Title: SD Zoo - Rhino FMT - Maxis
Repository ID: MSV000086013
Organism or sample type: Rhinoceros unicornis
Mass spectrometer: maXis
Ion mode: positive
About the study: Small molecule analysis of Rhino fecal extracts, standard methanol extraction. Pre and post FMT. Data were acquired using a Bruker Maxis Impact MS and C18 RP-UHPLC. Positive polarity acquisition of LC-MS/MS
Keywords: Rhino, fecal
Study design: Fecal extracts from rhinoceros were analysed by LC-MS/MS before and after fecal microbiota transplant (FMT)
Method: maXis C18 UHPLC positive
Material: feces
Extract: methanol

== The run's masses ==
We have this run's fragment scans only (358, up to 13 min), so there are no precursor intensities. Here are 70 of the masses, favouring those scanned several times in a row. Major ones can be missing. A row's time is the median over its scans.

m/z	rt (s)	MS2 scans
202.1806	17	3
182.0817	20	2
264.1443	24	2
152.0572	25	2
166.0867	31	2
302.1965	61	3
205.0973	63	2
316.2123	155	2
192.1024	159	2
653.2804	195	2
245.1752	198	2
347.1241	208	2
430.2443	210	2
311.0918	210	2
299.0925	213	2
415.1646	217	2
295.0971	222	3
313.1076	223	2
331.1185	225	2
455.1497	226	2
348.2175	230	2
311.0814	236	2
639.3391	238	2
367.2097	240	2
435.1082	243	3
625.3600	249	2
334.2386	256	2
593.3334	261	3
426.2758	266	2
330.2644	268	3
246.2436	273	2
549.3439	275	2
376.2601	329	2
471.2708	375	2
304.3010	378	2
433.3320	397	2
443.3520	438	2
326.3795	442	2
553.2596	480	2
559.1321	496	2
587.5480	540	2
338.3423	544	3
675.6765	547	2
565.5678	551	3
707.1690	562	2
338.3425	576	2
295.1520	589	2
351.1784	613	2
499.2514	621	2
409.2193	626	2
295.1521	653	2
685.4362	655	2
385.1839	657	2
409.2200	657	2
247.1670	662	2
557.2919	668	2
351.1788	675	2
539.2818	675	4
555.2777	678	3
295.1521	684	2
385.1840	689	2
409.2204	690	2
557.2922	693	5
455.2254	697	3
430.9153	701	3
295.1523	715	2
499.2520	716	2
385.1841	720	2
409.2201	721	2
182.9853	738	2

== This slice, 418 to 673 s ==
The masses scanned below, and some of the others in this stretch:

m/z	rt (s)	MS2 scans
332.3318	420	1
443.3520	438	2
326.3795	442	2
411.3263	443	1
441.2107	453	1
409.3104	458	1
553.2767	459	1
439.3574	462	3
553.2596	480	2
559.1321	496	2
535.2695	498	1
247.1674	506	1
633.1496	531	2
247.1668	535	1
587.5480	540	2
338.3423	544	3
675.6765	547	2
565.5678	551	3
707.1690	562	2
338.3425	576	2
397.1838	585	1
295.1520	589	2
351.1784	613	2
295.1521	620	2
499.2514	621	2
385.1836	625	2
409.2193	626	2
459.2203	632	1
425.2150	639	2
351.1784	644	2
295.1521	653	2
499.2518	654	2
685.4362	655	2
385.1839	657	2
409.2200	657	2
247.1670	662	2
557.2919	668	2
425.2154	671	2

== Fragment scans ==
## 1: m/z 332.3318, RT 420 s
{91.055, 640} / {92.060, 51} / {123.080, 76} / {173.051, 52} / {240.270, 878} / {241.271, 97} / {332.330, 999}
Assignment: Benzyl-dimethyl-tetradecylammonium, CCCCCCCCCCCCCC[N+](C)(C)Cc1ccccc1 or a close isomer (C23H42N, [M]+). Likely class: Benzene and substituted derivatives.
Annotated peaks:
91.055: C7H7+
240.270: C16H34N+ loss of C7H8
332.330: C23H42N+ (precursor)

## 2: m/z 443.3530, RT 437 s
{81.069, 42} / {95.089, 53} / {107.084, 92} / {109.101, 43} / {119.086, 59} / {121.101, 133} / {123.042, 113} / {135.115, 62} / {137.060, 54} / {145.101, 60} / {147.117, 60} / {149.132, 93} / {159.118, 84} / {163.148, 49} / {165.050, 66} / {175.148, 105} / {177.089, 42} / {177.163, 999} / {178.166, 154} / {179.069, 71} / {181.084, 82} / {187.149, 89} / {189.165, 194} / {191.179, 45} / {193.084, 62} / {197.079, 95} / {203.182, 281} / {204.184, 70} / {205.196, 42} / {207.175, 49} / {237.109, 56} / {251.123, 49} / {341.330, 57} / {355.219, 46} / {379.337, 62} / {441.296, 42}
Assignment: C29H47O3+; most likely C29H46O3 as [M+H]+. No structure assigned. Likely class: Prenol lipids.
Annotated peaks:
81.069: C6H9+
109.101: C8H13+
119.086: C9H11+
121.101: C9H13+
145.101: C11H13+
147.117: C11H15+
149.132: C11H17+
159.118: C12H15+
163.148: C12H19+
175.148: C13H19+
177.163: C13H21+
179.069: C10H11O3+
187.149: C14H19+
189.165: C14H21+
191.179: C14H23+
205.196: C15H25+
207.175: C14H23O+
379.337: C28H43+ loss of CH2O2 + H2O

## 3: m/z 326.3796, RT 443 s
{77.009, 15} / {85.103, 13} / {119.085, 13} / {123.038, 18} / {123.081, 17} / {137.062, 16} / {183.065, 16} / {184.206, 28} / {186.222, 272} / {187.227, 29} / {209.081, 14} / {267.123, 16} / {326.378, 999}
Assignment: [M]+ of C22H48N; probably Didecyl-dimethylammonium, CCCCCCCCCC[N+](C)(C)CCCCCCCCCC or a near isomer. Likely class: Organonitrogen compounds.
Annotated peaks:
184.206: C12H26N+
186.222: C12H28N+
326.378: C22H48N+ (precursor)
Possible structures for C22H48N [M]+ (probability):
0.33 Didecyl-dimethylammonium, CCCCCCCCCC[N+](C)(C)CCCCCCCCCC
0.67 not listed

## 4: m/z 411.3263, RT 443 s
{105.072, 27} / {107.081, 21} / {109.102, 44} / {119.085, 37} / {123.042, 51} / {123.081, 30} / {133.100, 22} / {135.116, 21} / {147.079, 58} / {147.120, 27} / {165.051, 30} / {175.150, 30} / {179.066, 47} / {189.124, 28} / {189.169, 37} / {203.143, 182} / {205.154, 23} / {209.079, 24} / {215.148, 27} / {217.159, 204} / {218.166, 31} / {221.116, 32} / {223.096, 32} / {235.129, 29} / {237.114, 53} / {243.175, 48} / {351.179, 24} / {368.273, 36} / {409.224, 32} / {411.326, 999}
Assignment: Tentative composition C28H43O2+.

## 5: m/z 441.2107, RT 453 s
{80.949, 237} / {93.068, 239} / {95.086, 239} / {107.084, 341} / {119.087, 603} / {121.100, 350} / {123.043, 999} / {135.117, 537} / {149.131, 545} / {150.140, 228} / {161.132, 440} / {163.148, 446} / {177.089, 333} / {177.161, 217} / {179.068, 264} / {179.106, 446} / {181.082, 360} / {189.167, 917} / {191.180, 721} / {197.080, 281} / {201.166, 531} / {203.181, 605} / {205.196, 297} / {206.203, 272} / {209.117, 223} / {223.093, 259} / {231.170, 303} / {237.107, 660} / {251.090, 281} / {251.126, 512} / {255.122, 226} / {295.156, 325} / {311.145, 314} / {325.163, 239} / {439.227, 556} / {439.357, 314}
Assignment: By mass alone: 163.148 C12H19+, 119.087 C9H11+, 95.086 C7H11+.

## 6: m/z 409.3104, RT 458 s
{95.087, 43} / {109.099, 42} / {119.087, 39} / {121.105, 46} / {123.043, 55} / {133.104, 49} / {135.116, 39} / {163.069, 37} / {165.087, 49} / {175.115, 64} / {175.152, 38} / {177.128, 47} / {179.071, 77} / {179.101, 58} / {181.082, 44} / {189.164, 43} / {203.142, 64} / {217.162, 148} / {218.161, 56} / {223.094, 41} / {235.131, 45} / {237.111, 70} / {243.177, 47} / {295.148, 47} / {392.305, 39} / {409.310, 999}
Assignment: Ion formula C28H41O2+; adduct and structure open. A better scan would help confirm this.

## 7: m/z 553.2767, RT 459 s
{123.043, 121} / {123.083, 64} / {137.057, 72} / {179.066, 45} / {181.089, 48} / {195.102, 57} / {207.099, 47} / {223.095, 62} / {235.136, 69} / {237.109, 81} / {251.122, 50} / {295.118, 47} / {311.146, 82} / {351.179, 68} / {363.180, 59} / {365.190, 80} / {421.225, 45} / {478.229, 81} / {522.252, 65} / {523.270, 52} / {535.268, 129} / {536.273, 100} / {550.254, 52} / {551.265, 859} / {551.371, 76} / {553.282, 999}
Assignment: Tentative composition C30H42NaO8+. A better scan would help confirm this.

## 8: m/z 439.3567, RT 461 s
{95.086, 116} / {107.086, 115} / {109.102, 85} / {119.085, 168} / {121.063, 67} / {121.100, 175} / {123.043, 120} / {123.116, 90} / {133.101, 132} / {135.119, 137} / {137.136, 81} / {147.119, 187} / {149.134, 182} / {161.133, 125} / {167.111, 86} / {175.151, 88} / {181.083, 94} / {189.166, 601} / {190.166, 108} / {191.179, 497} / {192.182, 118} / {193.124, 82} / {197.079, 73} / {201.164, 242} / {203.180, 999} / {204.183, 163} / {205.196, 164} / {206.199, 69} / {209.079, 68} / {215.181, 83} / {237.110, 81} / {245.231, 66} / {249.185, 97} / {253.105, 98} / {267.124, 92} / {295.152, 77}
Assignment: Ion formula C30H47O2+; adduct and structure open. Likely class: Prenol lipids.
Annotated peaks:
95.086: C7H11+
107.086: C8H11+
109.102: C8H13+
119.085: C9H11+
133.101: C10H13+
149.134: C11H17+
161.133: C12H17+
189.166: C14H21+
191.179: C14H23+
193.124: C12H17O2+
201.164: C15H21+
203.180: C15H23+
205.196: C15H25+
215.181: C16H23+
249.185: C16H25O2+

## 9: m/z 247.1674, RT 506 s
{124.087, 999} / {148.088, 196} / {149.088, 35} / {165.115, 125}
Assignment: Tentative composition C12H19N6+.
Annotated peaks:
124.087: C6H10N3+
148.088: C8H10N3+ loss of C4H9N3
165.115: C8H13N4+ loss of C4H6N2

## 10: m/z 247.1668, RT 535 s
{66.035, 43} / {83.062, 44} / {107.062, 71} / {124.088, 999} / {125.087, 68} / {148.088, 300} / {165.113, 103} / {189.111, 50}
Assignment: Tentative composition C12H19N6+.
Annotated peaks:
66.035: C4H4N+
107.062: C6H7N2+
124.088: C6H10N3+
148.088: C8H10N3+ loss of C4H9N3
165.113: C8H13N4+ loss of C4H6N2

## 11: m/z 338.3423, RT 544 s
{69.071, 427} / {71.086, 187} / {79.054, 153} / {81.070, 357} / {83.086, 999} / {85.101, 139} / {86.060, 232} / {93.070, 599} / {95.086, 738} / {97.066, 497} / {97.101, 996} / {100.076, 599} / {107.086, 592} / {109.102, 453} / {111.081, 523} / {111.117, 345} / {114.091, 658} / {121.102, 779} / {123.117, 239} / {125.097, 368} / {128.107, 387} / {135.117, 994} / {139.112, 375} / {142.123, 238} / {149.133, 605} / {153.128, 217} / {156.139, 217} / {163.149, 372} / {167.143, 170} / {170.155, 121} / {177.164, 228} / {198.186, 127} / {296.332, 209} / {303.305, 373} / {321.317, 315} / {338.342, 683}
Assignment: Ion formula C22H44NO+; adduct and structure open. Likely class: Fatty Acyls.
Annotated peaks:
69.071: C5H9+
71.086: C5H11+
79.054: C6H7+
81.070: C6H9+
83.086: C6H11+
85.101: C6H13+
86.060: C4H8NO+
93.070: C7H9+
95.086: C7H11+
97.066: C6H9O+
97.101: C7H13+
100.076: C5H10NO+
107.086: C8H11+
109.102: C8H13+
111.081: C7H11O+
111.117: C8H15+
114.091: C6H12NO+
121.102: C9H13+
123.117: C9H15+
125.097: C8H13O+
128.107: C7H14NO+
135.117: C10H15+
139.112: C9H15O+
142.123: C8H16NO+
149.133: C11H17+
153.128: C10H17O+
156.139: C9H18NO+
163.149: C12H19+
167.143: C11H19O+
170.155: C10H20NO+
177.164: C13H21+
198.186: C12H24NO+
296.332: C20H42N+ loss of C2H2O
303.305: C22H39+ loss of H2O + NH3
321.317: C22H41O+ loss of NH3
338.342: C22H44NO+ (precursor)

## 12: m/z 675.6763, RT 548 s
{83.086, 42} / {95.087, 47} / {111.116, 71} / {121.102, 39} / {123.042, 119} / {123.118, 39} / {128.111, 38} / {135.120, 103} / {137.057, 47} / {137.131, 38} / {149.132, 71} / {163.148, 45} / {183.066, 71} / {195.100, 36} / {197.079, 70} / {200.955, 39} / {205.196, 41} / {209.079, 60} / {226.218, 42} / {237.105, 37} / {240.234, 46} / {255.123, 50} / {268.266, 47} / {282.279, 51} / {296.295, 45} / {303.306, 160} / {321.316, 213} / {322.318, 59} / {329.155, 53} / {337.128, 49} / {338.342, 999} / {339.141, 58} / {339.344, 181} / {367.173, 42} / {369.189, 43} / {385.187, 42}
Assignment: Ion formula C44H87N2O2+; adduct and structure open. Likely class: Fatty Acyls.
Annotated peaks:
83.086: C6H11+
95.087: C7H11+
111.116: C8H15+
149.132: C11H17+
163.148: C12H19+
205.196: C15H25+
226.218: C14H28NO+
240.234: C15H30NO+
268.266: C17H34NO+
282.279: C18H36NO+
296.295: C19H38NO+
303.306: C22H39+
321.316: C22H41O+
338.342: C22H44NO+

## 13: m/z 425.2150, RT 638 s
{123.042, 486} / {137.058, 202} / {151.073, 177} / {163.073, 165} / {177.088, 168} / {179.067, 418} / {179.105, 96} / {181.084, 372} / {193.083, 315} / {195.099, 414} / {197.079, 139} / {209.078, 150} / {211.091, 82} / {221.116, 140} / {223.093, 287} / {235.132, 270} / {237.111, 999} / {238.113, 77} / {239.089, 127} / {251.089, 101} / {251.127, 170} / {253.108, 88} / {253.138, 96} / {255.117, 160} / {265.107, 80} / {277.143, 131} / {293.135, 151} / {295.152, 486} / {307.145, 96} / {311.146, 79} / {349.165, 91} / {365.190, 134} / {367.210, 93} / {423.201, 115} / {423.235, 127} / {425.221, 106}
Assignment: C20H34NaO8+; most likely C20H34O8 as [M+Na]+. No structure assigned.
Annotated peaks:
151.073: C7H12NaO2+
163.073: C8H12NaO2+
177.088: C9H14NaO2+
179.067: C8H12NaO3+
179.105: C9H16NaO2+
193.083: C9H14NaO3+
195.099: C9H16NaO3+
197.079: C8H14NaO4+
209.078: C9H14NaO4+
221.116: C11H18NaO3+
223.093: C10H16NaO4+
239.089: C10H16NaO5+
251.089: C11H16NaO5+
253.108: C13H17O5+
265.107: C12H18NaO5+
277.143: C14H22NaO4+
293.135: C14H22NaO5+
295.152: C14H24NaO5+
311.146: C14H24NaO6+

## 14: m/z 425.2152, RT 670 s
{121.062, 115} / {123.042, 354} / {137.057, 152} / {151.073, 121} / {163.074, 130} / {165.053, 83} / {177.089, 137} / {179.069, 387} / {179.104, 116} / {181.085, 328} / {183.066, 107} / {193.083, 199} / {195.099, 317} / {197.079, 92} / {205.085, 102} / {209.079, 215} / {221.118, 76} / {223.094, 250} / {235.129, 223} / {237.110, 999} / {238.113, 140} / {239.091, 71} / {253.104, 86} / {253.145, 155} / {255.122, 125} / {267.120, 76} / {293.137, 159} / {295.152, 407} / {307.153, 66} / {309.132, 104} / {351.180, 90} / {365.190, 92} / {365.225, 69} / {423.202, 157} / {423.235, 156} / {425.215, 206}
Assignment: C20H34NaO8+; most likely C20H34O8 as [M+Na]+. No structure assigned.
Annotated peaks:
121.062: C6H10NaO+
151.073: C7H12NaO2+
163.074: C8H12NaO2+
165.053: C7H10NaO3+
177.089: C9H14NaO2+
179.069: C8H12NaO3+
179.104: C9H16NaO2+
183.066: C9H11O4+
193.083: C9H14NaO3+
195.099: C9H16NaO3+
197.079: C8H14NaO4+
205.085: C10H14NaO3+
209.079: C9H14NaO4+
221.118: C13H17O3+
223.094: C10H16NaO4+
253.104: C11H18NaO5+
253.145: C14H21O4+
267.120: C12H20NaO5+
293.137: C14H22NaO5+
295.152: C14H24NaO5+
309.132: C14H22NaO6+
425.215: C20H34NaO8+ (precursor)

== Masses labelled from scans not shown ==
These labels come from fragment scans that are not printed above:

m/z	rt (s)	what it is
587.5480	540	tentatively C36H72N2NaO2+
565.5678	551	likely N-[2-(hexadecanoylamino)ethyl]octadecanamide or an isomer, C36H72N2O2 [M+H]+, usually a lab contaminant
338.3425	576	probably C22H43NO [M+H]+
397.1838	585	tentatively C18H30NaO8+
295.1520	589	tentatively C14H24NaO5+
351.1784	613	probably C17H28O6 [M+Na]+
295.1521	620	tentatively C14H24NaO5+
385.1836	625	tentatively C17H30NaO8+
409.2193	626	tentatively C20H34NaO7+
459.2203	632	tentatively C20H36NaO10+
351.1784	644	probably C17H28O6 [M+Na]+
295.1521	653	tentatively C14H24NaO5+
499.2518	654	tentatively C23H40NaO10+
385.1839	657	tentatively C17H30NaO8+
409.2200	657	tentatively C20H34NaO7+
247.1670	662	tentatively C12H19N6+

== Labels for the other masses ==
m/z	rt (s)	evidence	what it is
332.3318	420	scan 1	Benzyl-dimethyl-tetradecylammonium or an isomer, C23H42N [M]+, usually a lab contaminant
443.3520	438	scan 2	probably C29H46O3 [M+H]+
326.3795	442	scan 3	likely Didecyl-dimethylammonium or an isomer, C22H48N [M]+, usually a lab contaminant
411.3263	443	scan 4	tentatively C28H43O2+
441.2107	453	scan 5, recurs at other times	unknown (perhaps background, or a peak's tail)
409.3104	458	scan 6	probably C28H41O2+
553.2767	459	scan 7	tentatively C30H42NaO8+
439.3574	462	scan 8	C30H47O2+
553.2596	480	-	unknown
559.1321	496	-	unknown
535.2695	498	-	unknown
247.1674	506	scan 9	tentatively C12H19N6+
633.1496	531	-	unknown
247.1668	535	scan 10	tentatively C12H19N6+
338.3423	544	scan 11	C22H44NO+
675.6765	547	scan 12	C44H87N2O2+
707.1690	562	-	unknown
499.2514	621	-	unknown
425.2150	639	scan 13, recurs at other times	probably C20H34O8 [M+Na]+ (perhaps background, or a peak's tail)
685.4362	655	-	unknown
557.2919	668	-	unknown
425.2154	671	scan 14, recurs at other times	probably C20H34O8 [M+Na]+ (perhaps background, or a peak's tail)